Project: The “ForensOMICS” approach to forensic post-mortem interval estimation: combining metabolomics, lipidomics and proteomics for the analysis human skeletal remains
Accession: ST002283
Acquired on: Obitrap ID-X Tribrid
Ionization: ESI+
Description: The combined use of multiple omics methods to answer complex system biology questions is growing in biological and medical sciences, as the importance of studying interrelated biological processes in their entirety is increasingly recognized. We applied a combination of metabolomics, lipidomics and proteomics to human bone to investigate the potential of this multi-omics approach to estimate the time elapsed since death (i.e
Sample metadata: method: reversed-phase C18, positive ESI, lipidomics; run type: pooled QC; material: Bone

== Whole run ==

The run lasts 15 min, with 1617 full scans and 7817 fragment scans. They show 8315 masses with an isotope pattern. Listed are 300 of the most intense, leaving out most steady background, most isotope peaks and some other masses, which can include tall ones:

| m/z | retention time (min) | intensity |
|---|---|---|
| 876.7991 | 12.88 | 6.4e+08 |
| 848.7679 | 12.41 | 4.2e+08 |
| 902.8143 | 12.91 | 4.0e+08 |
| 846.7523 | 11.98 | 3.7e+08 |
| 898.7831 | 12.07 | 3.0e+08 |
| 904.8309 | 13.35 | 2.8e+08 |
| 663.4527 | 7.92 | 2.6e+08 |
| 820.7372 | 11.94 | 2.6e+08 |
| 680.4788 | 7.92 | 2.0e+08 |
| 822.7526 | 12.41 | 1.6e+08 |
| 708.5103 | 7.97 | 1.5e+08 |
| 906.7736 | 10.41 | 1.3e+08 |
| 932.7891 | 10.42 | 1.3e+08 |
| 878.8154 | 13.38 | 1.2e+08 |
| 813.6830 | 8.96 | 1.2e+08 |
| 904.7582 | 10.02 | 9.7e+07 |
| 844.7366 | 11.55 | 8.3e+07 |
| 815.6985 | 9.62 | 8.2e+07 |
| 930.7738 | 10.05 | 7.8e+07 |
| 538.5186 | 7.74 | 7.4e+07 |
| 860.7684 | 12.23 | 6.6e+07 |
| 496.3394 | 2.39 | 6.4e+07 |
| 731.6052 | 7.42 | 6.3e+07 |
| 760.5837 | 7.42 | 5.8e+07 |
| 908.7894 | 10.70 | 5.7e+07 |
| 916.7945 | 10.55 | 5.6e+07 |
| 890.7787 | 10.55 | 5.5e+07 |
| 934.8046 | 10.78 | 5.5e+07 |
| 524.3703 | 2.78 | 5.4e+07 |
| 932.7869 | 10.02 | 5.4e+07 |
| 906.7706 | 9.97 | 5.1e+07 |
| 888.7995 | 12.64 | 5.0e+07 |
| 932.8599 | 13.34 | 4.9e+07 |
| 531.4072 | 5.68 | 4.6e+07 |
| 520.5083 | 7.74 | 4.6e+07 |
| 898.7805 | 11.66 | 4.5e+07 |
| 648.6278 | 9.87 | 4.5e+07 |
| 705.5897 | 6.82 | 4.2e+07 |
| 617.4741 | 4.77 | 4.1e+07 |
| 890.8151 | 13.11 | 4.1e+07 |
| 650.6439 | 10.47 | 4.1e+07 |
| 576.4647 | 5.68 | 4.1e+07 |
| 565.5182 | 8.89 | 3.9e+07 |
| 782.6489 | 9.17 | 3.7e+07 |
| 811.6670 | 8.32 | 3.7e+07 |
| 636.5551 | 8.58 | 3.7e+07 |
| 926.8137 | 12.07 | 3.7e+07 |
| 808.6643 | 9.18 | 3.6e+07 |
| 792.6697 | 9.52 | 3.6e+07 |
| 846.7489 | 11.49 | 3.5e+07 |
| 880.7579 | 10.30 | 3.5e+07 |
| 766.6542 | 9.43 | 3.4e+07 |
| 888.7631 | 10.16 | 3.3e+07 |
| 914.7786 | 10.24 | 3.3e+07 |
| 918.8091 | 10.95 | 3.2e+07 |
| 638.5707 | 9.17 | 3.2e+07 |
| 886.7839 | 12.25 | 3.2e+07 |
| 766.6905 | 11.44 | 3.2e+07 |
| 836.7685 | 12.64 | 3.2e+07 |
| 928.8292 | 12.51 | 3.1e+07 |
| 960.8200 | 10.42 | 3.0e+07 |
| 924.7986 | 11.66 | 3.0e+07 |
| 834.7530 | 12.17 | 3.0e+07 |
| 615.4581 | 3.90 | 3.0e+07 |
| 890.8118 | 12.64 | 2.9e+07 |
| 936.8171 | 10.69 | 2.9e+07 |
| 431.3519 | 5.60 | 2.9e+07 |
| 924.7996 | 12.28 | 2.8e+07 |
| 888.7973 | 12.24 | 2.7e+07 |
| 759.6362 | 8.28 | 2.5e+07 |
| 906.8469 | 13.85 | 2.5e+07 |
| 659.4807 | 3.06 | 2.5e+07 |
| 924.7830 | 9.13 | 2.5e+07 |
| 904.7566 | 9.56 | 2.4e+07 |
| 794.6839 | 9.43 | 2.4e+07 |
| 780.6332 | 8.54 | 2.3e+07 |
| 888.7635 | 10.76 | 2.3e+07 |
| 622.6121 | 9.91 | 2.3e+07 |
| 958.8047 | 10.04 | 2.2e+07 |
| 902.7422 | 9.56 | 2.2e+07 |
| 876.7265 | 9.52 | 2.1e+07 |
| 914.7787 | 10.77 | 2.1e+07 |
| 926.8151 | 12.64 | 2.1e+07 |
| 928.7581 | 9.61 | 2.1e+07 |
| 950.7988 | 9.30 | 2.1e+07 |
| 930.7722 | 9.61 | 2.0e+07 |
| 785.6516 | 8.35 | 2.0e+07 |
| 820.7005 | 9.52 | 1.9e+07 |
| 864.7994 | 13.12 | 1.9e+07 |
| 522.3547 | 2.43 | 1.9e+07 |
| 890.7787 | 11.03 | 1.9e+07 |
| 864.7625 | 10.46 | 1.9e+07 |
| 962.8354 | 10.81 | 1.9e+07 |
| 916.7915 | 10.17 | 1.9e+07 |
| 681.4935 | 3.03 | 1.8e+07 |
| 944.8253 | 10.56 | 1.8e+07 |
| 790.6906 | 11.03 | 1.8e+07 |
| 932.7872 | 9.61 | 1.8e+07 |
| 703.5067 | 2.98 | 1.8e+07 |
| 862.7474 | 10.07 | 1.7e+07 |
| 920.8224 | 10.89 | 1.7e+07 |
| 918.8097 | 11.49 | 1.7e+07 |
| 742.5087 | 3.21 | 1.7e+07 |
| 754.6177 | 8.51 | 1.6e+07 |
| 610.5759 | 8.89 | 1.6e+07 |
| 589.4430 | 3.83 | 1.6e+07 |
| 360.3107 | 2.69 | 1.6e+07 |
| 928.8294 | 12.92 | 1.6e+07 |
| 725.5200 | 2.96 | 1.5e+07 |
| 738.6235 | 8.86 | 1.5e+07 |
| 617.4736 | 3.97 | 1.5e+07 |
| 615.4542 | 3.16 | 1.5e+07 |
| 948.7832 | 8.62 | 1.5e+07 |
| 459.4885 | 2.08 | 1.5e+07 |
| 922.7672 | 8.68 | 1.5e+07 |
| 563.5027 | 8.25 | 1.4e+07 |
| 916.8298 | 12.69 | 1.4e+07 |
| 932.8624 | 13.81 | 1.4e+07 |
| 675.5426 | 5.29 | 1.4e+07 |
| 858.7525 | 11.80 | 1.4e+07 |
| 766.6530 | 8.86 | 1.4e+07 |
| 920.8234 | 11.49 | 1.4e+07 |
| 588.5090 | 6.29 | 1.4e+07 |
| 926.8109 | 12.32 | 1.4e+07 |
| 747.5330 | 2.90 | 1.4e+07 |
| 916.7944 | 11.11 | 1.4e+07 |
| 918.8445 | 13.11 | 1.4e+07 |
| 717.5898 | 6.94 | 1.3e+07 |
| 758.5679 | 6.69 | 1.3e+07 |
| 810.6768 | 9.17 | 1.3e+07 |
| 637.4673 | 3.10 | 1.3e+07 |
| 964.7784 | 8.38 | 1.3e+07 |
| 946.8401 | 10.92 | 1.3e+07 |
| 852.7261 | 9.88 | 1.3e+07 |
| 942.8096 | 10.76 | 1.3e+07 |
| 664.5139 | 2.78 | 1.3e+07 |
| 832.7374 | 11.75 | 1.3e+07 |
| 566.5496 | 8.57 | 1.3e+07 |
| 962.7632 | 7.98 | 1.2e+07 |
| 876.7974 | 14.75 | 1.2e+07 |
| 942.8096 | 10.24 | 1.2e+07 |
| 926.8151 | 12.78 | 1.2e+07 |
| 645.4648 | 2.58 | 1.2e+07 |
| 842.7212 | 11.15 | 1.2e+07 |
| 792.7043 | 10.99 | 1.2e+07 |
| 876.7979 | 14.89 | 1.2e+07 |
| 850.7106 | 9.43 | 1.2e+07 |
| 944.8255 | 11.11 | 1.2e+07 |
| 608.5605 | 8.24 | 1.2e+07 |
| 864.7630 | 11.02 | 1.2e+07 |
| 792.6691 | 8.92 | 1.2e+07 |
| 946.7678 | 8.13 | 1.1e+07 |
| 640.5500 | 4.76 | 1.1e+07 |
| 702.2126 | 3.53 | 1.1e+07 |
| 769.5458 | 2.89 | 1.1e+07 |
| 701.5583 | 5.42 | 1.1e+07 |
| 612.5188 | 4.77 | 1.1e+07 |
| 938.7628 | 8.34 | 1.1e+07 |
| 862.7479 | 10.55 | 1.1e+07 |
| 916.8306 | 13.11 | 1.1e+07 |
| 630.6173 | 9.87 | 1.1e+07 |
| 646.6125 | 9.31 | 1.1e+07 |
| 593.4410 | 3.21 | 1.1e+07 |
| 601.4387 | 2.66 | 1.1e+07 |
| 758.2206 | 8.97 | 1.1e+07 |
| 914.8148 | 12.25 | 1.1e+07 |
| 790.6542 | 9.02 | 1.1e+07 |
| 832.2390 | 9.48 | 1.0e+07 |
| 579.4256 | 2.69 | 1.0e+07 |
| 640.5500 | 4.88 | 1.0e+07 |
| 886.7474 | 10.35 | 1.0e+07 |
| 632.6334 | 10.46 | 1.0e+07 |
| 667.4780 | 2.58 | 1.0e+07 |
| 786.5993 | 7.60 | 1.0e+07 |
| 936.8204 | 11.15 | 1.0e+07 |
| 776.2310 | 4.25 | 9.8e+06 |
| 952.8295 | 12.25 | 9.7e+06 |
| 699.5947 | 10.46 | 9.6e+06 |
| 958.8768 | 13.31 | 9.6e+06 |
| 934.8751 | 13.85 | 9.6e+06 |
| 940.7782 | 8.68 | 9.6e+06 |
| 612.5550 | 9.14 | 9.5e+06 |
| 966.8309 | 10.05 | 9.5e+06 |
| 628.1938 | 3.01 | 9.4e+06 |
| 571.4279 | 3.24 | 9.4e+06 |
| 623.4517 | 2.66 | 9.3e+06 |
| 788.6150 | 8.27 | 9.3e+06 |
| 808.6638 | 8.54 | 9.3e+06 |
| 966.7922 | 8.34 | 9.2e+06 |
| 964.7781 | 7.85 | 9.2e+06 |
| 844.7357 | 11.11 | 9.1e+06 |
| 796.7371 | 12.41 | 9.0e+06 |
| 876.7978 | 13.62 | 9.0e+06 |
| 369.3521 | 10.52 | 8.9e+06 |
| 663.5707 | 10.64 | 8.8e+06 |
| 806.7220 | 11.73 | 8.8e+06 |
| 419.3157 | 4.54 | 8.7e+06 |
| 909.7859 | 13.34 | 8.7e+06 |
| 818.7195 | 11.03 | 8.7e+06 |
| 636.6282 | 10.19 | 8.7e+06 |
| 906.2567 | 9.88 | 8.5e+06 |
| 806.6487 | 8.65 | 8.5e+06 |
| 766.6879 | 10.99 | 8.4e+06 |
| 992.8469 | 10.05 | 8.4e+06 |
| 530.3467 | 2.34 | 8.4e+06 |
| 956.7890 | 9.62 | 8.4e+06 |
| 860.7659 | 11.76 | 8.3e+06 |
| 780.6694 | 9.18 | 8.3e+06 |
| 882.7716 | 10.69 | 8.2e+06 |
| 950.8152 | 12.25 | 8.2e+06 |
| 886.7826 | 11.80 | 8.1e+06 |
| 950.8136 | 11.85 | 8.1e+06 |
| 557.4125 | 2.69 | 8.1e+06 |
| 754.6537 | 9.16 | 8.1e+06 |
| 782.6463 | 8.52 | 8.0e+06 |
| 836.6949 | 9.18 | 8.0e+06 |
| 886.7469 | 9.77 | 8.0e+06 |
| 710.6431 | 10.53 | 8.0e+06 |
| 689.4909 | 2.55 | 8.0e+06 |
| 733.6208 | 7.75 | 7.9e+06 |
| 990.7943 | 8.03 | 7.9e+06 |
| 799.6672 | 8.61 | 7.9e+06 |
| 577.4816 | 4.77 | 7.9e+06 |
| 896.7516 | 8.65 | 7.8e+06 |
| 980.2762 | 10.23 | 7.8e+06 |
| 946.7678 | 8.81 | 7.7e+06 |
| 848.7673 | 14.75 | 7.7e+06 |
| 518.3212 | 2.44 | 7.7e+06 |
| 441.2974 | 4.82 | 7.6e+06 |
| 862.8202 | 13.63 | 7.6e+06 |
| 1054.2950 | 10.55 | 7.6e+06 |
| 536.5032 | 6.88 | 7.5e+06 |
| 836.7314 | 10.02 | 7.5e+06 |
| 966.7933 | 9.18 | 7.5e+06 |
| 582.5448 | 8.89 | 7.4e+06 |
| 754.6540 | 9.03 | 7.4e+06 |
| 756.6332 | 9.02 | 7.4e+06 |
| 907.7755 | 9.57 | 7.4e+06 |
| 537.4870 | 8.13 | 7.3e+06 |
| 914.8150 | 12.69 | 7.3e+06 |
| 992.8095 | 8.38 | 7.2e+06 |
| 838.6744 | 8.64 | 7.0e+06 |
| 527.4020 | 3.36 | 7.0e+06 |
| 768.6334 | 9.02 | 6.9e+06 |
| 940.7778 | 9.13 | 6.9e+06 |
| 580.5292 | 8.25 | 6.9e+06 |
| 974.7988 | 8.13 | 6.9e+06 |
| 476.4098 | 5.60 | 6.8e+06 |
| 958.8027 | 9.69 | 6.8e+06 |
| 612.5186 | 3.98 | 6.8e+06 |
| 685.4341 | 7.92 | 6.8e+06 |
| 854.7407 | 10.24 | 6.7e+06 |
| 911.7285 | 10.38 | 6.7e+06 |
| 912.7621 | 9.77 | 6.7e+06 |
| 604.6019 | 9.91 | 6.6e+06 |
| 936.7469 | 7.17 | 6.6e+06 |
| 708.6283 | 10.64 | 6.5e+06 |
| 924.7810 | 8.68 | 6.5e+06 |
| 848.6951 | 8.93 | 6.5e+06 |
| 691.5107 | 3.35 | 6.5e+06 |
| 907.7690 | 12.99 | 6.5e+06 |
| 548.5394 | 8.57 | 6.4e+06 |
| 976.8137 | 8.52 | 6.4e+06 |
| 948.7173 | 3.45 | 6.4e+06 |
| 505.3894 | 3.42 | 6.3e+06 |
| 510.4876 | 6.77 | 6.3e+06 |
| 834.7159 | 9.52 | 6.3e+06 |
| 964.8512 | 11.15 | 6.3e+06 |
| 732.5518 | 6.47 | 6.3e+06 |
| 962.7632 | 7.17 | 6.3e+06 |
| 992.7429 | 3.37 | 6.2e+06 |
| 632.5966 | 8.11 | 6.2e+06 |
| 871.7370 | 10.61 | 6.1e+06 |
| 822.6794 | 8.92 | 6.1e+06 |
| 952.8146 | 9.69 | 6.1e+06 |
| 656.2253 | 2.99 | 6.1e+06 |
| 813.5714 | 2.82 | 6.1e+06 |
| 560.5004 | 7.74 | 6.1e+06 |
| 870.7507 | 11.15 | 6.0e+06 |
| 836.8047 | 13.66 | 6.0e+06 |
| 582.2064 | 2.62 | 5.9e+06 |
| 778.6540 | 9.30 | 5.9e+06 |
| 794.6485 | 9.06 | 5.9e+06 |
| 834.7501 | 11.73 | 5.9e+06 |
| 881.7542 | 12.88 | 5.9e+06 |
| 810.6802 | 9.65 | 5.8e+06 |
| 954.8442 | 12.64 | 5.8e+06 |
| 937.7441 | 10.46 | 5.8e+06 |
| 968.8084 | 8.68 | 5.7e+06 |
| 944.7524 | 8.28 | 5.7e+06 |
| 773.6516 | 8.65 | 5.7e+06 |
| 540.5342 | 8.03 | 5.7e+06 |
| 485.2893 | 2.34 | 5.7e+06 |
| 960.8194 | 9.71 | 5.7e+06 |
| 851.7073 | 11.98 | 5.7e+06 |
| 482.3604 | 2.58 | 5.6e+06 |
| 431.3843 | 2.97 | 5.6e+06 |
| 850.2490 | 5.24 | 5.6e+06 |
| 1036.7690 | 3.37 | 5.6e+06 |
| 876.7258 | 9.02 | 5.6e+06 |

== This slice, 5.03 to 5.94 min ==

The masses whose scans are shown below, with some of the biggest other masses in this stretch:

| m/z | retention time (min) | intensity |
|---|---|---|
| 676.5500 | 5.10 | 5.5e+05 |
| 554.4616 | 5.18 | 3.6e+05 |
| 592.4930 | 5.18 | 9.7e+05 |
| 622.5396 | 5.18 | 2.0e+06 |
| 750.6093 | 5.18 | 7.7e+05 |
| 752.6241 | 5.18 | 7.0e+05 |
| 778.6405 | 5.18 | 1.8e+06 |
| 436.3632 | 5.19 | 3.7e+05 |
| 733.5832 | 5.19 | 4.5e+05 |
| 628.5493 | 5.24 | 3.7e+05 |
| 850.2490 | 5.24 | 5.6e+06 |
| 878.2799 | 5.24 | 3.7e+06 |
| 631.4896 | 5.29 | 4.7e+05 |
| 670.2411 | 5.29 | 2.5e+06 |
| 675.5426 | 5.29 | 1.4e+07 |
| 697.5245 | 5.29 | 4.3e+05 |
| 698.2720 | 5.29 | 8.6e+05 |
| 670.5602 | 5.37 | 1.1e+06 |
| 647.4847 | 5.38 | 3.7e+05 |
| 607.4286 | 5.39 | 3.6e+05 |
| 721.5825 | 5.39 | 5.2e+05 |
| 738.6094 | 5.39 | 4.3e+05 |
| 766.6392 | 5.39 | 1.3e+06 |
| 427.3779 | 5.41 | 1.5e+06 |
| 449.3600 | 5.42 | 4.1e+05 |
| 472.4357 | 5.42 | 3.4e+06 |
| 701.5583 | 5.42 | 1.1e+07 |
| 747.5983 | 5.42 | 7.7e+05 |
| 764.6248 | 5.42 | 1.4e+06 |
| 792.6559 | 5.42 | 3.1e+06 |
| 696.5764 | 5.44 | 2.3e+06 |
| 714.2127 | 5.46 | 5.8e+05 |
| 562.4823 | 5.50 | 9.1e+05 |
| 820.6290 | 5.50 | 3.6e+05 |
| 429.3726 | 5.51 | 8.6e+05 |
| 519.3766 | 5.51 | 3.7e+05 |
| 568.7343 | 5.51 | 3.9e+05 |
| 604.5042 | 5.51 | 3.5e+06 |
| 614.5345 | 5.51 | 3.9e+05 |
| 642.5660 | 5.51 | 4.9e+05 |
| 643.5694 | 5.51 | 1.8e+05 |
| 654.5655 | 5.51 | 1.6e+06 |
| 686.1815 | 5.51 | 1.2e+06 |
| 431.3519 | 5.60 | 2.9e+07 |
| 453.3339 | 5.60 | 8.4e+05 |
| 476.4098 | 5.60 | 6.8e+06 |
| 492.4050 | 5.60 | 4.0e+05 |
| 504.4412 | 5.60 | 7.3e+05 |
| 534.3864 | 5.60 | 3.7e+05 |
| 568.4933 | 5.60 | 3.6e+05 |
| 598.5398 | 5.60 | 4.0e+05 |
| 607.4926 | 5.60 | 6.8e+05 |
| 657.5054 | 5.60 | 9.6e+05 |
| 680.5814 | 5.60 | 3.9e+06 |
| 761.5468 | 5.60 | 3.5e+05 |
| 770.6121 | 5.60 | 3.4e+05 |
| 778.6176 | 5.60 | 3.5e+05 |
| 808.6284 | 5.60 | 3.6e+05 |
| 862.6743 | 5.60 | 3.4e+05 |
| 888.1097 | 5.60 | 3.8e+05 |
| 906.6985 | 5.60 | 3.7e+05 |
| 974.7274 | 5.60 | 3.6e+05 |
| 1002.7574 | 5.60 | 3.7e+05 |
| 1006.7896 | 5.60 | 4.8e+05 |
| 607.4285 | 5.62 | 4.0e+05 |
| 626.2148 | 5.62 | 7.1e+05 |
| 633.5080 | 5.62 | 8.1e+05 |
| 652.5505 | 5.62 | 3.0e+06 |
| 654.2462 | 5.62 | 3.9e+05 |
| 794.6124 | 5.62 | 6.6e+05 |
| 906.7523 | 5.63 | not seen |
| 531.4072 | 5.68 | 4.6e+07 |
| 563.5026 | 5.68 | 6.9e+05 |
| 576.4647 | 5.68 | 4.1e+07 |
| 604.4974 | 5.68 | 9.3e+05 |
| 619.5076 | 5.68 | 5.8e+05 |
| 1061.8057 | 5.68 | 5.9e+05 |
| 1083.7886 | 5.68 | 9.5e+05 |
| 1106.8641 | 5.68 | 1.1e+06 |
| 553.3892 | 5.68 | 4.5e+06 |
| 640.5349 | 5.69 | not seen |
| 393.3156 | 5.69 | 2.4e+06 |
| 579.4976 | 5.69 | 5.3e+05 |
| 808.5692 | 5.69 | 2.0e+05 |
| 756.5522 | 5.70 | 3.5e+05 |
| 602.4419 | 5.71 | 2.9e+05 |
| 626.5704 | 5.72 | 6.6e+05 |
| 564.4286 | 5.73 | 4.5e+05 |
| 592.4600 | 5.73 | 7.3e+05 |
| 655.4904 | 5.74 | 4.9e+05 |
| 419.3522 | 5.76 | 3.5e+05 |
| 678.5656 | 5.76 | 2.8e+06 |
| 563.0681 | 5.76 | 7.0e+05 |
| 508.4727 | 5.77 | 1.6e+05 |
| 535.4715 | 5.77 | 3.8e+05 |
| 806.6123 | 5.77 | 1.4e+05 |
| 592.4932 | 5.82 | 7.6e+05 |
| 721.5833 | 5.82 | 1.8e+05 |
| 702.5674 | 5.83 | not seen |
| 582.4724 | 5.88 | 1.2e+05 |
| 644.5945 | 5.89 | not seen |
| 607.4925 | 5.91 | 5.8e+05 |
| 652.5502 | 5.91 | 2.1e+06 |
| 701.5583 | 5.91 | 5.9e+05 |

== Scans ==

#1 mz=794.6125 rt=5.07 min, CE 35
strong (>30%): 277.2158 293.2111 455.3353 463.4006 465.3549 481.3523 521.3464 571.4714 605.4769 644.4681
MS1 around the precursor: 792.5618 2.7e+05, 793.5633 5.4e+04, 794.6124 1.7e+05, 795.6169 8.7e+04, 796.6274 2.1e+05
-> Ion formula probably C46H84NO9+. Another ion of the same compound would help confirm this.
Peaks:
  m/z 277.2158 C18H29O2+
  m/z 293.2111 C18H29O3+
  m/z 455.3353 C26H47O6+
  m/z 463.4006 C29H53NO3+•
  m/z 465.3549 C28H49O5+
  m/z 481.3523 C28H49O6+
  m/z 521.3464 C30H49O7+
  m/z 571.4714 C37H63O4+
  m/z 605.4769 C37H65O6+

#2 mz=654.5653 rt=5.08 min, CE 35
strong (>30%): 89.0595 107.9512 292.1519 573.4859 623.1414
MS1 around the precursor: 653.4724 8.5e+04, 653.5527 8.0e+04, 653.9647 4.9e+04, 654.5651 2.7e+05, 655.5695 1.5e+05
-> Ion formula probably C39H76NO6+. A better scan would help confirm this.
Peaks:
  m/z 573.4859 C37H65O4+

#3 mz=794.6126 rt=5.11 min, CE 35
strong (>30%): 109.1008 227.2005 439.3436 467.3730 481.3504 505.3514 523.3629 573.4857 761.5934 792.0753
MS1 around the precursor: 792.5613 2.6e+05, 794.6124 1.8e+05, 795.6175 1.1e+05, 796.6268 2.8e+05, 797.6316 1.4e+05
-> Ion formula probably C46H84NO9+. Another ion of the same compound would help confirm this.
Peaks:
  m/z 109.1008 C8H13+
  m/z 227.2005 C14H27O2+
  m/z 467.3730 C28H51O5+
  m/z 481.3504 C28H49O6+
  m/z 505.3514 C30H49O6+
  m/z 523.3629 C30H51O7+
  m/z 573.4857 C37H65O4+

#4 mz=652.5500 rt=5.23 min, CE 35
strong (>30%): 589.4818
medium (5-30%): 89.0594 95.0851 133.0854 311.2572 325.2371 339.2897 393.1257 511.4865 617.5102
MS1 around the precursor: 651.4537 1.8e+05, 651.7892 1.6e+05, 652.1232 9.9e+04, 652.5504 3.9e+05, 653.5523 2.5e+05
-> Ion formula C39H74NO6+; adduct and structure open. Likely class: Glycerolipids.
Peaks:
  m/z 95.0851 C7H11+
  m/z 311.2572 C19H35O3+
  m/z 325.2371 C19H33O4+
  m/z 339.2897 C24H37N+•
  m/z 511.4865 C36H63O+
  m/z 589.4818 C37H65O5+
  m/z 617.5102 C39H69O5+ loss of H2O + NH3

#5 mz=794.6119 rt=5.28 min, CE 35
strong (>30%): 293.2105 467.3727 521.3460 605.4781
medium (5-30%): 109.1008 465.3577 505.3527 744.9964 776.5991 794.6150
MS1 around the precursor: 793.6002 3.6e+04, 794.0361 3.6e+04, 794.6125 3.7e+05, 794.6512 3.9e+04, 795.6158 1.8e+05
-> Ion formula probably C46H84NO9+. Another ion of the same compound would help confirm this.
Peaks:
  m/z 109.1008 C8H13+
  m/z 293.2105 C18H29O3+
  m/z 465.3577 C28H49O5+
  m/z 467.3727 C28H51O5+
  m/z 505.3527 C30H49O6+
  m/z 521.3460 C30H49O7+
  m/z 776.5991 C46H82NO8+ loss of H2O
  m/z 794.6150 C46H84NO9+ precursor

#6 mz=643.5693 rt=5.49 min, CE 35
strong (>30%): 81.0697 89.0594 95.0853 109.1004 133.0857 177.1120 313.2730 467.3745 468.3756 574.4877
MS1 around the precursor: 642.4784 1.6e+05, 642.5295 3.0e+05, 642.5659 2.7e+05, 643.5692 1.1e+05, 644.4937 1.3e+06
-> Low-mass fragments fit 133.0857 C6H13O3+, 109.1004 C8H13+, 95.0853 C7H11+, 89.0594 C4H9O2+, 81.0697 C6H9+. Formula: undetermined. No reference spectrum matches. The spectrum may be mixed.

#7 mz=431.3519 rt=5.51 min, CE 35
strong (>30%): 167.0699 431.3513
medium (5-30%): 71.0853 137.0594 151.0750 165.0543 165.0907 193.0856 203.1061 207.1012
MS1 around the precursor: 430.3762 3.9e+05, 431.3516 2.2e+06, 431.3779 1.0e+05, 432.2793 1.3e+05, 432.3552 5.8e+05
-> Ion formula C28H47O3+; adduct and structure open. Likely class: Prenol lipids.
Peaks:
  m/z 71.0853 C5H11+
  m/z 137.0594 C8H9O2+
  m/z 151.0750 C9H11O2+
  m/z 165.0543 C9H9O3+
  m/z 165.0907 C10H13O2+
  m/z 167.0699 C9H11O3+
  m/z 193.0856 C11H13O3+
  m/z 203.1061 C13H15O2+
  m/z 207.1012 C12H15O3+
  m/z 431.3513 C28H47O3+ precursor

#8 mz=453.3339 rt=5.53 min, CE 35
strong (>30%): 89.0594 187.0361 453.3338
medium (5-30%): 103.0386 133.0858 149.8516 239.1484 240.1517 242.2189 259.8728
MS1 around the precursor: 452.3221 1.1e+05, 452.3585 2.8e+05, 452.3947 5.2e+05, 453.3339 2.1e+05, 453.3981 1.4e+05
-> Ion formula C28H46NaO3+; adduct and structure open. Another ion of the same compound would help confirm this.
Peaks:
  m/z 103.0386 C4H7O3+
  m/z 187.0361 C9H8NaO3+
  m/z 453.3338 C28H46NaO3+ precursor

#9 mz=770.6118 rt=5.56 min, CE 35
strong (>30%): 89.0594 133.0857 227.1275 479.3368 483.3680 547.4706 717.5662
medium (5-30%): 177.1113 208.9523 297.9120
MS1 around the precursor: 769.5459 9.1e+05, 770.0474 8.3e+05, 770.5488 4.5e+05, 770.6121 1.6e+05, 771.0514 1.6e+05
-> Low-mass fragments fit 133.0857 C6H13O3+, 89.0594 C4H9O2+. Formula: undetermined. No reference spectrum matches. The spectrum may be mixed.

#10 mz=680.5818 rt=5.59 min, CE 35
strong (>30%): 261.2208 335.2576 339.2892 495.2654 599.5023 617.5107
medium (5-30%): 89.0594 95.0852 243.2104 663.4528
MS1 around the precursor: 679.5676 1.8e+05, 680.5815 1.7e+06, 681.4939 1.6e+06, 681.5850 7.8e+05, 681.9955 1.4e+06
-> C41H78NO6+; most likely C41H74O6 as [M+NH4]+. No structure assigned.
Peaks:
  m/z 95.0852 C7H11+
  m/z 243.2104 C18H27+
  m/z 261.2208 C18H29O+
  m/z 335.2576 C21H35O3+
  m/z 339.2892 C21H39O3+
  m/z 599.5023 C39H67O4+
  m/z 617.5107 C39H69O5+

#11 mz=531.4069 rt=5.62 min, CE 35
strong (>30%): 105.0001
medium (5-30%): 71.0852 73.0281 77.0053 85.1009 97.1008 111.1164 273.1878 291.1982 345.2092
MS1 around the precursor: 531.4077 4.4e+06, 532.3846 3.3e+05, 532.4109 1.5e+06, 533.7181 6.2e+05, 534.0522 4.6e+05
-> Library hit: S(CCC(=O)OCCCCCCCCCCCC)CCC(=O)OCCCCCCC(O)CCCCC; C30H58O5S; [M+H]+. Chain, branch and double-bond positions are not determined.
Peaks:
  m/z 71.0852 C5H11+
  m/z 73.0281 C3H5O2+
  m/z 77.0053 C2H5OS+
  m/z 85.1009 C6H13+
  m/z 97.1008 C7H13+
  m/z 105.0001 C3H5O2S+
  m/z 111.1164 C8H15+
  m/z 273.1878 C15H29O2S+
  m/z 291.1982 C15H31O3S+
  m/z 345.2092 C18H33O4S+

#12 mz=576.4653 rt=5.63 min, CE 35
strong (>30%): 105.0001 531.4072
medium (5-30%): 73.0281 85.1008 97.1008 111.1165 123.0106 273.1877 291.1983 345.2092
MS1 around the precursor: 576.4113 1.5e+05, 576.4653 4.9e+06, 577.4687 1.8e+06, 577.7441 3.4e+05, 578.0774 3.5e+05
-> C32H66NO5S+; most likely C32H62O5S as [M+NH4]+. No structure assigned. Likely class: Carboxylic acids and derivatives.
Peaks:
  m/z 73.0281 C3H5O2+
  m/z 85.1008 C6H13+
  m/z 97.1008 C7H13+
  m/z 105.0001 C3H5O2S+
  m/z 111.1165 C8H15+
  m/z 123.0106 C3H7O3S+
  m/z 273.1877 C15H29O2S+
  m/z 291.1983 C15H31O3S+
  m/z 531.4072 C30H59O5S+ loss of C2H7N

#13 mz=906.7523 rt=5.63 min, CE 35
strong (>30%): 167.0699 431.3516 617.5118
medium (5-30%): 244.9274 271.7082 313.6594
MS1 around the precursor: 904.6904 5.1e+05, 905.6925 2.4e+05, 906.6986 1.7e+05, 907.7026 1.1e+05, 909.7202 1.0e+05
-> Ion formula C58H100NO6+; adduct and structure open.
Peaks:
  m/z 167.0699 C9H11O3+
  m/z 431.3516 C28H47O3+
  m/z 617.5118 C39H69O5+

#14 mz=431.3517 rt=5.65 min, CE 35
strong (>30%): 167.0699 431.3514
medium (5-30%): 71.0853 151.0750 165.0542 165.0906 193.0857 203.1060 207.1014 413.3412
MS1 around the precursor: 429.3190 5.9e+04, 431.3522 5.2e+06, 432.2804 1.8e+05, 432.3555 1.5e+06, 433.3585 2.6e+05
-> Ion formula C28H47O3+; adduct and structure open. Likely class: Prenol lipids.
Peaks:
  m/z 71.0853 C5H11+
  m/z 151.0750 C9H11O2+
  m/z 165.0542 C9H9O3+
  m/z 165.0906 C10H13O2+
  m/z 167.0699 C9H11O3+
  m/z 193.0857 C11H13O3+
  m/z 203.1060 C13H15O2+
  m/z 207.1014 C12H15O3+
  m/z 413.3412 C28H45O2+ loss of H2O
  m/z 431.3514 C28H47O3+ precursor

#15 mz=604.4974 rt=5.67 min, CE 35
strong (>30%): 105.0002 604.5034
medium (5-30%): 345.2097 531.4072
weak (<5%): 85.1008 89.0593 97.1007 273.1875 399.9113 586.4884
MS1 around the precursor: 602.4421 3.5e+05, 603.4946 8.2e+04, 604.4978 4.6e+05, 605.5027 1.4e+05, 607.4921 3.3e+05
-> Low-mass fragments fit 97.1007 C7H13+, 89.0593 C4H9O2+, 85.1008 C6H13+. Formula: undetermined. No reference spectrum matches.

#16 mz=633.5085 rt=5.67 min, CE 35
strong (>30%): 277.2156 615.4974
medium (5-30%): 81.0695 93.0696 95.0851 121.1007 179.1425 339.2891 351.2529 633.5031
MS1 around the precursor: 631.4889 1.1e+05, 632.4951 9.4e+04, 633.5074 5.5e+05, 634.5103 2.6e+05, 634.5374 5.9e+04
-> Ion formula C39H69O6+; adduct and structure open. Likely class: Glycerolipids.
Peaks:
  m/z 81.0695 C6H9+
  m/z 93.0696 C7H9+
  m/z 95.0851 C7H11+
  m/z 121.1007 C9H13+
  m/z 179.1425 C12H19O+
  m/z 277.2156 C18H29O2+
  m/z 339.2891 C21H39O3+
  m/z 351.2529 C21H35O4+
  m/z 615.4974 C39H67O5+ loss of H2O
  m/z 633.5031 C39H69O6+ precursor

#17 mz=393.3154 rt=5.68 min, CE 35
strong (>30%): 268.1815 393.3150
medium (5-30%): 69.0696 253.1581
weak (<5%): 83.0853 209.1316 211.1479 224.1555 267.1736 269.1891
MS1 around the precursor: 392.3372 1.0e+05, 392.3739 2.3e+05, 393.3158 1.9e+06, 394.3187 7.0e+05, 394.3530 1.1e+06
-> [M+H]+ of C28H40O; best candidate, uncertain: Ergosta-4,6,8(14),22-tetraen-3-one, CC(C)C(C)C=CC(C)C1CCC2=C3C=CC4=CC(=O)CCC4(C)C3CCC21C.
Chance of each structure for C28H40O [M+H]+:
  Ergosta-4,6,8(14),22-tetraen-3-one, CC(C)C(C)C=CC(C)C1CCC2=C3C=CC4=CC(=O)CCC4(C)C3CCC21C: 0.67
  other: 0.33
Peaks:
  m/z 69.0696 C5H9+
  m/z 83.0853 C6H11+
  m/z 209.1316 C16H17+
  m/z 211.1479 C16H19+
  m/z 253.1581 C18H21O+
  m/z 267.1736 C19H23O+
  m/z 268.1815 C19H24O+•
  m/z 269.1891 C19H25O+
  m/z 393.3150 C28H41O+ precursor

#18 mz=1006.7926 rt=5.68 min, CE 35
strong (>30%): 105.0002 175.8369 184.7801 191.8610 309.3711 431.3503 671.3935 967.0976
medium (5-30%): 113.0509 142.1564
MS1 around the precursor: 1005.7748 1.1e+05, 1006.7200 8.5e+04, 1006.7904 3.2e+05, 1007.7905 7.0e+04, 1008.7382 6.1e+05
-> Ion formula probably C52H112NO16+. Another ion of the same compound would help confirm this. Some main peaks are unassigned, so the spectrum may be mixed.

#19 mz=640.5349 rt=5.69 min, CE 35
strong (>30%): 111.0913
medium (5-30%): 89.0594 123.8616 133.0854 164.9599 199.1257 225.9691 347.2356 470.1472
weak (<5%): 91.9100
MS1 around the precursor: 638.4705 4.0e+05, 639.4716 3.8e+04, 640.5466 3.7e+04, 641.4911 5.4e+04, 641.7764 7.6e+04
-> Low-mass fragments fit 133.0854 C6H13O3+, 111.0913 C6H11N2+, 89.0594 C4H9O2+. Formula: undetermined. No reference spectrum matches.

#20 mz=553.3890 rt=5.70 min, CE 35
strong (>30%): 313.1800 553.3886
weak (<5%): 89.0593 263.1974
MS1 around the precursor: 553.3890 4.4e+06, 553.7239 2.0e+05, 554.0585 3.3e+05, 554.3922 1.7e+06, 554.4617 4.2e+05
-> Comes out with scan 11, and together they fit one molecule, C30H58O5S, as [M+H]+ there and [M+Na]+ here. Likely CCCCCCCCCCCCOC(=O)CCSCCC(=O)OCCCCCCC(O)CCCCC or a close isomer (C30H58O5S, [M+Na]+). Another ion of the same compound would help confirm this.
Peaks:
  m/z 263.1974 C15H28NaO2+
  m/z 313.1800 C15H30NaO3S+
  m/z 553.3886 C30H58NaO5S+ precursor

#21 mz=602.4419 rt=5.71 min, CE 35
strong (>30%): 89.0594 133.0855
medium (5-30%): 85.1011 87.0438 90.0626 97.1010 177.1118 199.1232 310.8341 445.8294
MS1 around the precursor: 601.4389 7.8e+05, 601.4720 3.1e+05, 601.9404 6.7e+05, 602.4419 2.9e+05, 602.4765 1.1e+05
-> Low-mass fragments fit 133.0855 C6H13O3+, 97.1010 C7H13+, 89.0594 C4H9O2+, 87.0438 C4H7O2+, 85.1011 C6H13+. Formula: undetermined. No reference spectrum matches. The spectrum may be mixed.

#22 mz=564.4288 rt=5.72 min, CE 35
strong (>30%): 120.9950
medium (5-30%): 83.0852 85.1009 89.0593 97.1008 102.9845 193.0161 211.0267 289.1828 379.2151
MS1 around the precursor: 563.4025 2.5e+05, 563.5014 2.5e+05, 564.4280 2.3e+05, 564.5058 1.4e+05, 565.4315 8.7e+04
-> C30H62NO6S+; most likely C30H58O6S as [M+NH4]+. No structure assigned.
Chance of each structure for C30H58O6S [M+NH4]+:
  Propanoic acid, 3,3'-sulfonylbis-, didodecyl ester, CCCCCCCCCCCCOC(=O)CCS(=O)(=O)CCC(=O)OCCCCCCCCCCCC: 0.46
  other: 0.54
Peaks:
  m/z 83.0852 C6H11+
  m/z 85.1009 C6H13+
  m/z 97.1008 C7H13+
  m/z 102.9845 C3H3O2S+
  m/z 120.9950 C3H5O3S+
  m/z 193.0161 C6H9O5S+
  m/z 211.0267 C6H11O6S+
  m/z 289.1828 C15H29O3S+
  m/z 379.2151 C18H35O6S+

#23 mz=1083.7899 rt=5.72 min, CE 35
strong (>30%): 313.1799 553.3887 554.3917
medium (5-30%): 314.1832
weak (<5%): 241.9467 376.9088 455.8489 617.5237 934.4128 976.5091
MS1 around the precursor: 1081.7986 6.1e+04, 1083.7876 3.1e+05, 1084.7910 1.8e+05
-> Comes out with scan 11, and the two masses fit one molecule, C30H58O5S, as [M+H]+ there and [2M+Na]+ here. The ion is then C60H116NaO10S2+.

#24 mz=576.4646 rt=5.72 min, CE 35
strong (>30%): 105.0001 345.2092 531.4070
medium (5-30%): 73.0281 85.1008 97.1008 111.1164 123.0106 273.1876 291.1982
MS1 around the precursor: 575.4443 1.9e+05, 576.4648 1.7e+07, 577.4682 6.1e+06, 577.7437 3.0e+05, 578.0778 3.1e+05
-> Ion formula C32H66NO5S+; adduct and structure open. Likely class: Carboxylic acids and derivatives.
Peaks:
  m/z 73.0281 C3H5O2+
  m/z 85.1008 C6H13+
  m/z 97.1008 C7H13+
  m/z 105.0001 C3H5O2S+
  m/z 111.1164 C8H15+
  m/z 123.0106 C3H7O3S+
  m/z 273.1876 C15H29O2S+
  m/z 291.1982 C15H31O3S+
  m/z 531.4070 C30H59O5S+ loss of C2H7N

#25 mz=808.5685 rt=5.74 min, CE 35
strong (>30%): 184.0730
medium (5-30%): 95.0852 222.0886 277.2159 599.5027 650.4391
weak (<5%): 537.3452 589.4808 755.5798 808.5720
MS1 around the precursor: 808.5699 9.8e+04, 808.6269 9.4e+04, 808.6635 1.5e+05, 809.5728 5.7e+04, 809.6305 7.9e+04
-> C42H83NO11P+; most likely C42H82NO11P as [M+H]+. No structure assigned. Likely class: Glycerophospholipids. The spectrum may be mixed.
Chance of each structure:
  CCCCCCCCCCCCCCCC(=O)OCC(COP(=O)([O-])OCC[N+](C)(C)C)OC(=O)CCCCCCCC1OOC(CCCCCCCC)O1 as [M+H]+: 0.44
  CCCCCCCCCCCCCCCC(=O)OCC(COP(=O)(O)OCC[N+](C)(C)C)OC(=O)CCCCCCCC1OOOC1CCCCCCCC as [M]+: 0.05
  other: 0.51
Peaks:
  m/z 95.0852 C7H11+
  m/z 184.0730 C5H15NO4P+
  m/z 222.0886 C8H17NO4P+
  m/z 277.2159 C18H29O2+
  m/z 599.5027 C39H67O4+
  m/z 650.4391 C33H65NO9P+
  m/z 808.5720 C42H83NO11P+ precursor

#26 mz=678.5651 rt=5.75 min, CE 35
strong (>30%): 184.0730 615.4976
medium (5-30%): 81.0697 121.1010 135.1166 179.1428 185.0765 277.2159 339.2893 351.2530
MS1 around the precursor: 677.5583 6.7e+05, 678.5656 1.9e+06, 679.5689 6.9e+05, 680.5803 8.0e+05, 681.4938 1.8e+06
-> Ion C41H76NO6+; neutral C41H72O6, RDBE 6; structure open.
Peaks:
  m/z 81.0697 C6H9+
  m/z 121.1010 C9H13+
  m/z 135.1166 C10H15+
  m/z 179.1428 C12H19O+
  m/z 277.2159 C18H29O2+
  m/z 339.2893 C21H39O3+
  m/z 351.2530 C21H35O4+
  m/z 615.4976 C39H67O5+

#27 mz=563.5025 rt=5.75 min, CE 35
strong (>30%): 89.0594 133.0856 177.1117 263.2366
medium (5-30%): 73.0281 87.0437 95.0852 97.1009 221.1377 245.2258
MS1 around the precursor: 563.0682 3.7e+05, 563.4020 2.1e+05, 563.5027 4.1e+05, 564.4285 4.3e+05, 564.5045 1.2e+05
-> Ion formula probably C36H67O4+. The spectrum may be mixed.
Peaks:
  m/z 73.0281 C3H5O2+
  m/z 87.0437 C4H7O2+
  m/z 95.0852 C7H11+
  m/z 97.1009 C7H13+
  m/z 245.2258 C18H29+
  m/z 263.2366 C18H31O+

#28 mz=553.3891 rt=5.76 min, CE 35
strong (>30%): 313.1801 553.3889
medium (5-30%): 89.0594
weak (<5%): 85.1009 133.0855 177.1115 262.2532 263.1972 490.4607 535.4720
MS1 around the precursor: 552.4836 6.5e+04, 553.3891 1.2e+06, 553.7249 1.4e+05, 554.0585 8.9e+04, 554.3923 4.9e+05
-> Appears at about the same time as scan 11, and the two masses fit one molecule, C30H58O5S, as [M+H]+ there and [M+Na]+ here. So this ion is probably C30H58NaO5S+.
Peaks:
  m/z 263.1972 C15H28NaO2+
  m/z 313.1801 C15H30NaO3S+
  m/z 553.3889 C30H58NaO5S+ precursor

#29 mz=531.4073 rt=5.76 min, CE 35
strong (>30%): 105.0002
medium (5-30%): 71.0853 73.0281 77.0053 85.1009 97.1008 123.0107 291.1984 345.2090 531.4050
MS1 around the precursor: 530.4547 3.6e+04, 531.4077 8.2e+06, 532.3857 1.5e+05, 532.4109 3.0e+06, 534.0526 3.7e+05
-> Comes out with scan 12, whose fragments include this mass, so it may be a piece broken off in the ion source. From this scan alone: Ion formula C30H59O5S+; adduct and structure open. Likely class: Carboxylic acids and derivatives.
Peaks:
  m/z 71.0853 C5H11+
  m/z 73.0281 C3H5O2+
  m/z 77.0053 C2H5OS+
  m/z 85.1009 C6H13+
  m/z 97.1008 C7H13+
  m/z 105.0002 C3H5O2S+
  m/z 123.0107 C3H7O3S+
  m/z 291.1984 C15H31O3S+
  m/z 345.2090 C18H33O4S+
  m/z 531.4050 C30H59O5S+ precursor

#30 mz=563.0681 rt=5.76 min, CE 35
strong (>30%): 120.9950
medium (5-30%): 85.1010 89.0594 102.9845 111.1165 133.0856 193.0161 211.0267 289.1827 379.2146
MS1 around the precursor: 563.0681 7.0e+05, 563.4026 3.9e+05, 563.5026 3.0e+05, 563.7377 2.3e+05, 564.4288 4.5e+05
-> Low-mass fragments fit 133.0856 C6H13O3+, 111.1165 C8H15+, 89.0594 C4H9O2+, 85.1010 C6H13+. Formula: undetermined. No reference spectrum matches. The spectrum may be mixed.

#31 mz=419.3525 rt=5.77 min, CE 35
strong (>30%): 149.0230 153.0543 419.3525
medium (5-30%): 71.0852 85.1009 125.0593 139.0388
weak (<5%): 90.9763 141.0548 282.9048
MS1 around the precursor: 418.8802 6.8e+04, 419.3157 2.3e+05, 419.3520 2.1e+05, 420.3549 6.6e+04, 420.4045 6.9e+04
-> C27H47O3+; most likely C27H46O3 as [M+H]+. No structure assigned. The spectrum may be mixed.
Chance of each structure for C27H46O3 [M+H]+:
  CCCCCCCCCCCCCCCCCCCCC1=CC(=O)C=C(OC)C1=O (in silico): 0.08
  COc1c(O)cc(O)cc1CCC(C)CCCC(C)CCCC(C)CCC=C(C)C: 0.04
  other: 0.88
Peaks:
  m/z 71.0852 C5H11+
  m/z 85.1009 C6H13+
  m/z 125.0593 C7H9O2+
  m/z 139.0388 C7H7O3+
  m/z 153.0543 C8H9O3+
  m/z 419.3525 C27H47O3+ precursor

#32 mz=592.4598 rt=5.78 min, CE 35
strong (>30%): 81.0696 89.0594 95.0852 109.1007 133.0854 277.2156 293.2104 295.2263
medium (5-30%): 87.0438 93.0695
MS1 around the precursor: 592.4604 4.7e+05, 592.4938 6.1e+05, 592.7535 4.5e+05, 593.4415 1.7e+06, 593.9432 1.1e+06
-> Low-mass fragments fit 133.0854 C6H13O3+, 109.1007 C8H13+, 95.0852 C7H11+, 93.0695 C7H9+, 89.0594 C4H9O2+, 87.0438 C4H7O2+, 81.0696 C6H9+. Formula: undetermined. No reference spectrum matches. The spectrum may be mixed.

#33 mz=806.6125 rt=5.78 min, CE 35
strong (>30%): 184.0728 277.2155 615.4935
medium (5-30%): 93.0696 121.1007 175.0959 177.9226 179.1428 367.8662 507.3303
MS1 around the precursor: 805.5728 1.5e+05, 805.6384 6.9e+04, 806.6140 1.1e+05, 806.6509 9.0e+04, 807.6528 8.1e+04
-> Low-mass fragments fit 121.1007 C9H13+, 93.0696 C7H9+. Formula: undetermined. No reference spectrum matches. The spectrum may be mixed.

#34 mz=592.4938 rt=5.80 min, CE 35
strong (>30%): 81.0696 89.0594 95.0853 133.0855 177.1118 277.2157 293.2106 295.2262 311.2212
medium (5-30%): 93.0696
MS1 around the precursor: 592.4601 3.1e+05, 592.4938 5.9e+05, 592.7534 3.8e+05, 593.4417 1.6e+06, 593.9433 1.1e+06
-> Ion formula probably C36H66NO5+. A better scan would help confirm this. The spectrum may be mixed.
Peaks:
  m/z 81.0696 C6H9+
  m/z 93.0696 C7H9+
  m/z 95.0853 C7H11+
  m/z 277.2157 C18H29O2+
  m/z 293.2106 C18H29O3+
  m/z 295.2262 C18H31O3+
  m/z 311.2212 C18H31O4+

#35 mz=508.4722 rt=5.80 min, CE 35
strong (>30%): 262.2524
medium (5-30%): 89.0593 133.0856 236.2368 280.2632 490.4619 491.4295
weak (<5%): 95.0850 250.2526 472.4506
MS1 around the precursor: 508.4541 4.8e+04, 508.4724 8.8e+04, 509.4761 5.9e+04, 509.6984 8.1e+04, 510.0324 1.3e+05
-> Tentatively the lipid Cer 32:2;O2 (C32H61NO3, [M+H]+).
Peaks:
  m/z 95.0850 C7H11+
  m/z 236.2368 C16H30N+
  m/z 250.2526 C17H32N+
  m/z 262.2524 C18H32N+
  m/z 280.2632 C18H34NO+
  m/z 472.4506 C32H58NO+ loss of 2 H2O
  m/z 490.4619 C32H60NO2+ loss of H2O

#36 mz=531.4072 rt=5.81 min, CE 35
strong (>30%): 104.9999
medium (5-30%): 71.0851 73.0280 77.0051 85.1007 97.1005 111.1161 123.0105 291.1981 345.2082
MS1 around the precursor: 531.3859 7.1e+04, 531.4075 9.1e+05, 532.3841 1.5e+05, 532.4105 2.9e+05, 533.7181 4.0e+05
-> Elutes with scan 12, whose fragments include this mass, so it may be a piece broken off in the ion source. Without that clue: [M+H]+ of C30H58O5S; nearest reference CCCCCCCCCCCCOC(=O)CCSCCC(=O)OCCCCCCC(O)CCCCC, or a close isomer. The spectrum does not place double bonds or branches. Class: Organic acids and derivatives / Carboxylic acids and derivatives.
Peaks:
  m/z 71.0851 C5H11+
  m/z 73.0280 C3H5O2+
  m/z 77.0051 C2H5OS+
  m/z 85.1007 C6H13+
  m/z 97.1005 C7H13+
  m/z 104.9999 C3H5O2S+
  m/z 111.1161 C8H15+
  m/z 123.0105 C3H7O3S+
  m/z 291.1981 C15H31O3S+
  m/z 345.2082 C18H33O4S+

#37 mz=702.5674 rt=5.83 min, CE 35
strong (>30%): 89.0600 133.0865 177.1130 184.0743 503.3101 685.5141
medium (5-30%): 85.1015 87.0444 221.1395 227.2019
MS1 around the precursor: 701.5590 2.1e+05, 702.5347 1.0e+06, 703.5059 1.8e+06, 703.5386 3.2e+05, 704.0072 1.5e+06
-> Low-mass fragments fit 89.0600 C4H9O2+, 87.0444 C4H7O2+, 85.1015 C6H13+. Formula: undetermined. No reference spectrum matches.

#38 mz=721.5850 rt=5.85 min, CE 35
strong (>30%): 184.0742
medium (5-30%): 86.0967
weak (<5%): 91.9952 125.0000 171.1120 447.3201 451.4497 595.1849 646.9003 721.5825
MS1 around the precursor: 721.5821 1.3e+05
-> C39H82N2O7P+; most likely C39H81N2O7P as [M+H]+. No structure assigned. A better scan would help confirm this.
Peaks:
  m/z 86.0967 C5H12N+
  m/z 125.0000 C2H6O4P+
  m/z 721.5825 C39H82N2O7P+ precursor

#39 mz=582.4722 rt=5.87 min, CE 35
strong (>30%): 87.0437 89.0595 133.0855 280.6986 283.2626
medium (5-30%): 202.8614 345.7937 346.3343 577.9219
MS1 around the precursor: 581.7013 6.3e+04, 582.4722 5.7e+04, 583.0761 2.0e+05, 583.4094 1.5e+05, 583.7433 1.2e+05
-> Ion formula probably C34H64NO6+. The spectrum may be mixed.
Peaks:
  m/z 87.0437 C4H7O2+
  m/z 283.2626 C18H35O2+

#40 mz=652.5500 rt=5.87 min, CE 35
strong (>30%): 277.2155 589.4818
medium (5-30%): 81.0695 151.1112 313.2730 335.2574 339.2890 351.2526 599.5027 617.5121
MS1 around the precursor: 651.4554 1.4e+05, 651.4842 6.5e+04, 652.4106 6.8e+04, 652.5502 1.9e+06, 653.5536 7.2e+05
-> C39H74NO6+; most likely C39H70O6 as [M+NH4]+. No structure assigned.
Peaks:
  m/z 81.0695 C6H9+
  m/z 151.1112 C10H15O+
  m/z 277.2155 C18H29O2+
  m/z 313.2730 C19H37O3+
  m/z 335.2574 C21H35O3+
  m/z 339.2890 C21H39O3+
  m/z 351.2526 C21H35O4+
  m/z 589.4818 C37H65O5+
  m/z 599.5027 C39H67O4+ loss of 2 H2O + NH3
  m/z 617.5121 C39H69O5+ loss of H2O + NH3

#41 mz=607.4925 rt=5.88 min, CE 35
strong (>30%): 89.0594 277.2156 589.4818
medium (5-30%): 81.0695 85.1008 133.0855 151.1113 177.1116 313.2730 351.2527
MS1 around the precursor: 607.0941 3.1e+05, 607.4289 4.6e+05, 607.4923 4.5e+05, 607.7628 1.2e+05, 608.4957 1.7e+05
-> Ion formula probably C37H67O6+. The spectrum may be mixed.
Peaks:
  m/z 81.0695 C6H9+
  m/z 85.1008 C6H13+
  m/z 151.1113 C10H15O+
  m/z 277.2156 C18H29O2+
  m/z 313.2730 C19H37O3+
  m/z 351.2527 C21H35O4+
  m/z 589.4818 C37H65O5+ loss of H2O

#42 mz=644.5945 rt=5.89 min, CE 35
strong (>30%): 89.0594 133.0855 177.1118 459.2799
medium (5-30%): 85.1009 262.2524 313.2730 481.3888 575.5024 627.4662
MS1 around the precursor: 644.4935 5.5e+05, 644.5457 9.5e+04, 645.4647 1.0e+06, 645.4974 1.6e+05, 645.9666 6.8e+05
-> Low-mass fragments fit 133.0855 C6H13O3+, 89.0594 C4H9O2+, 85.1009 C6H13+. Formula: undetermined. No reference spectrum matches.

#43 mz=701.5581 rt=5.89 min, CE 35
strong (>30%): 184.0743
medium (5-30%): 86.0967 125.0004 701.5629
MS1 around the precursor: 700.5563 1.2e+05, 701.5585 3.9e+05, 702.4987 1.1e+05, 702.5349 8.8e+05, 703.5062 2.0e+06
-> [M+H]+ of SM 34:2;O2, C39H77N2O6P.
Peaks:
  m/z 86.0967 C5H12N+
  m/z 701.5629 C39H78N2O6P+ precursor

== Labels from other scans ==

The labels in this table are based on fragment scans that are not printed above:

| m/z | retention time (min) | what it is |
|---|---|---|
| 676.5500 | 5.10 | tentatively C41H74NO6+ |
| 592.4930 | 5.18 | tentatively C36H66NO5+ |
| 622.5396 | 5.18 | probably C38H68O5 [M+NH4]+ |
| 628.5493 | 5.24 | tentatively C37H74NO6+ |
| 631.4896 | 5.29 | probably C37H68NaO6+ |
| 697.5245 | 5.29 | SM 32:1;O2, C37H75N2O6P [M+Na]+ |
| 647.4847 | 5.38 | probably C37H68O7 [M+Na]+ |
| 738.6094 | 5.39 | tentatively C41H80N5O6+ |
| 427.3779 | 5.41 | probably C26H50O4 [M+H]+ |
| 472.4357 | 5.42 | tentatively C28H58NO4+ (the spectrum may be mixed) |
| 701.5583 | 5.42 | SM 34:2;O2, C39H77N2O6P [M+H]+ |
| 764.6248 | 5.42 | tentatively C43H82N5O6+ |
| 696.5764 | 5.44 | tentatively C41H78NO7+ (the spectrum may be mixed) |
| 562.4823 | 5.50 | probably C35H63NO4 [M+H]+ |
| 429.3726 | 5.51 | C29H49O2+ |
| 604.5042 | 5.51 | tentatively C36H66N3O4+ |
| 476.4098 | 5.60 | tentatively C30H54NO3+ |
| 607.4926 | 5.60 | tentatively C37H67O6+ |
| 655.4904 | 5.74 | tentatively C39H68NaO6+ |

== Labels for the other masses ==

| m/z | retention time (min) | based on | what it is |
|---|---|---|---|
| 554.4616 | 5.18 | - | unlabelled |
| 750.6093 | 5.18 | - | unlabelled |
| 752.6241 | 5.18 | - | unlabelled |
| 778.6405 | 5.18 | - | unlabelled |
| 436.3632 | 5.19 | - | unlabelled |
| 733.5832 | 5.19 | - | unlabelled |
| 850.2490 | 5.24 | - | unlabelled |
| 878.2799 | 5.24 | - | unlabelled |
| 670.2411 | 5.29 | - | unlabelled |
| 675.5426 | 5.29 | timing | probably [M+H]+ of the molecule that gives 697.5245 (SM 32:1;O2) |
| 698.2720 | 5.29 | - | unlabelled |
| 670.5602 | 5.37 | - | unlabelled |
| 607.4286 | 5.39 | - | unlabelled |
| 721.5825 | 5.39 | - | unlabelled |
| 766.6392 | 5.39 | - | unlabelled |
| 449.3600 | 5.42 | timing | probably [M+Na]+ of the molecule that gives 427.3779 (C26H50O4) |
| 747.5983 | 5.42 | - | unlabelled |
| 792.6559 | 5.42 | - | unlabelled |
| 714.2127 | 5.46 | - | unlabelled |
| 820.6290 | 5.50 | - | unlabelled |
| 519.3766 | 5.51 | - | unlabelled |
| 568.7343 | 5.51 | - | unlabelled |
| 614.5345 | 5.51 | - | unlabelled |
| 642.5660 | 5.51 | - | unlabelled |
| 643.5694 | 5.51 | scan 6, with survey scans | probably an isotope peak of 642.5660 |
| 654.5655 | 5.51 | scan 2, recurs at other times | tentatively C39H76NO6+ (perhaps background, or a peak's tail) |
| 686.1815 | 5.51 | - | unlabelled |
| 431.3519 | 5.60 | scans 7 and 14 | C28H47O3+ |
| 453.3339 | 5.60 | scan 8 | probably C28H46NaO3+ |
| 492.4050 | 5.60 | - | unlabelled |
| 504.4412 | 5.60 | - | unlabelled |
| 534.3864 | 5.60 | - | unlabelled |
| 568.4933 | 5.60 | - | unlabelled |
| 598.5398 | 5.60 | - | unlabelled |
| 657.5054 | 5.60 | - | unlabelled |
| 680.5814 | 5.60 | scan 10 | probably C41H74O6 [M+NH4]+ |
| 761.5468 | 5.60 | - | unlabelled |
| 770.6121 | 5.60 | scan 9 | unlabelled |
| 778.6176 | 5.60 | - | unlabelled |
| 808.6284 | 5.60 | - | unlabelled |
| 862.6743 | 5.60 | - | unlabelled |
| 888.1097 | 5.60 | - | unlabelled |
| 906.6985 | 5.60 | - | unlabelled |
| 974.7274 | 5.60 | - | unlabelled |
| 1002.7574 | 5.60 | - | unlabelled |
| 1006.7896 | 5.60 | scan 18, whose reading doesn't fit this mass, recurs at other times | unlabelled (perhaps background, or a peak's tail) |
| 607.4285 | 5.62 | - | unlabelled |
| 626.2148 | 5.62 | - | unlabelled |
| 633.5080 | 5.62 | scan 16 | C39H69O6+ |
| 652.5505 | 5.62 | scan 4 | C39H74NO6+ |
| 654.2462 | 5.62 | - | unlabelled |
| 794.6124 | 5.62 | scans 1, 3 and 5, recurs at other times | tentatively C46H84NO9+ (perhaps background, or a peak's tail) |
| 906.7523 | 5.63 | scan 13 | C58H100NO6+ (not in the survey scan, so doubtful) |
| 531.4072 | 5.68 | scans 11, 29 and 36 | putatively CCCCCCCCCCCCOC(=O)CCSCCC(=O)OCCCCCCC(O)CCCCC or an isomer, C30H58O5S [M+H]+, usually a lab contaminant |
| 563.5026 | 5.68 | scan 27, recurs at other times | tentatively C36H67O4+ (the spectrum may be mixed) (perhaps background, or a peak's tail) |
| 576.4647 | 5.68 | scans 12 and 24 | probably C32H62O5S [M+NH4]+ |
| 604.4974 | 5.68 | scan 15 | unlabelled |
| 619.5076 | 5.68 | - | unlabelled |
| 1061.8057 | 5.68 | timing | probably [2M+H]+ of the molecule that gives 531.4072 (putatively CCCCCCCCCCCCOC(=O)CCSCCC(=O)OCCCCCCC(O)CCCCC or an isomer), usually a lab contaminant |
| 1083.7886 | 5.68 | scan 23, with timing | probably [2M+Na]+ of the molecule that gives 531.4072 (putatively CCCCCCCCCCCCOC(=O)CCSCCC(=O)OCCCCCCC(O)CCCCC or an isomer), usually a lab contaminant |
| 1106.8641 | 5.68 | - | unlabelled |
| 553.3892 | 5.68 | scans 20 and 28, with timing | probably [M+Na]+ of the molecule that gives 531.4072 (putatively CCCCCCCCCCCCOC(=O)CCSCCC(=O)OCCCCCCC(O)CCCCC or an isomer), usually a lab contaminant |
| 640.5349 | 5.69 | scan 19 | unlabelled |
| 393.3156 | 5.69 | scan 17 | tentatively Ergosta-4,6,8(14),22-tetraen-3-one, C28H40O [M+H]+ |
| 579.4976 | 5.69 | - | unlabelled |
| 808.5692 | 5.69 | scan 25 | probably C42H82NO11P [M+H]+ (the spectrum may be mixed) |
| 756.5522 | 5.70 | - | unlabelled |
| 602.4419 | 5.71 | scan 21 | unlabelled |
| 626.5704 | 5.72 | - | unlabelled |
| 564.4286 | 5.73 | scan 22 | probably C30H58O6S [M+NH4]+ |
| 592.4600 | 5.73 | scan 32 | unlabelled |
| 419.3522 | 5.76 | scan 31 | probably C27H46O3 [M+H]+ (the spectrum may be mixed) |
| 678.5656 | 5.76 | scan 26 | C41H76NO6+ |
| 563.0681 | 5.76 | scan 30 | unlabelled |
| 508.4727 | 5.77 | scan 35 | tentatively Cer 32:2;O2, C32H61NO3 [M+H]+ |
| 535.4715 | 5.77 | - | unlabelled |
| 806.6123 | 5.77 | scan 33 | unlabelled |
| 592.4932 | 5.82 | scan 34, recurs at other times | tentatively C36H66NO5+ (the spectrum may be mixed) (perhaps background, or a peak's tail) |
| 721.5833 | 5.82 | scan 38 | probably C39H81N2O7P [M+H]+ |
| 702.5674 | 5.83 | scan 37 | unlabelled |
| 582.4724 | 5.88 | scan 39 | tentatively C34H64NO6+ (the spectrum may be mixed) |
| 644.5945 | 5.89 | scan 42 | unlabelled |
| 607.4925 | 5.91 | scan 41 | tentatively C37H67O6+ (the spectrum may be mixed) |
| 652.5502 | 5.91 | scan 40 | probably C39H70O6 [M+NH4]+ |
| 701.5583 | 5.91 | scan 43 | SM 34:2;O2, C39H77N2O6P [M+H]+ |

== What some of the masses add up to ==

- At 5.29 min, 2 masses probably come from one molecule, SM 32:1;O2 (C37H75N2O6P): 697.5245 [M+Na]+ and 675.5426 [M+H]+.
- At 5.41 min, 2 masses probably come from one molecule, C26H50O4: 427.3779 [M+H]+ and 449.3600 [M+Na]+.
- At 5.68 min, 4 masses probably come from one molecule, putatively CCCCCCCCCCCCOC(=O)CCSCCC(=O)OCCCCCCC(O)CCCCC or an isomer (C30H58O5S), usually a lab contaminant: 531.4072 [M+H]+, 553.3892 [M+Na]+, 1061.8057 [2M+H]+ and 1083.7886 [2M+Na]+.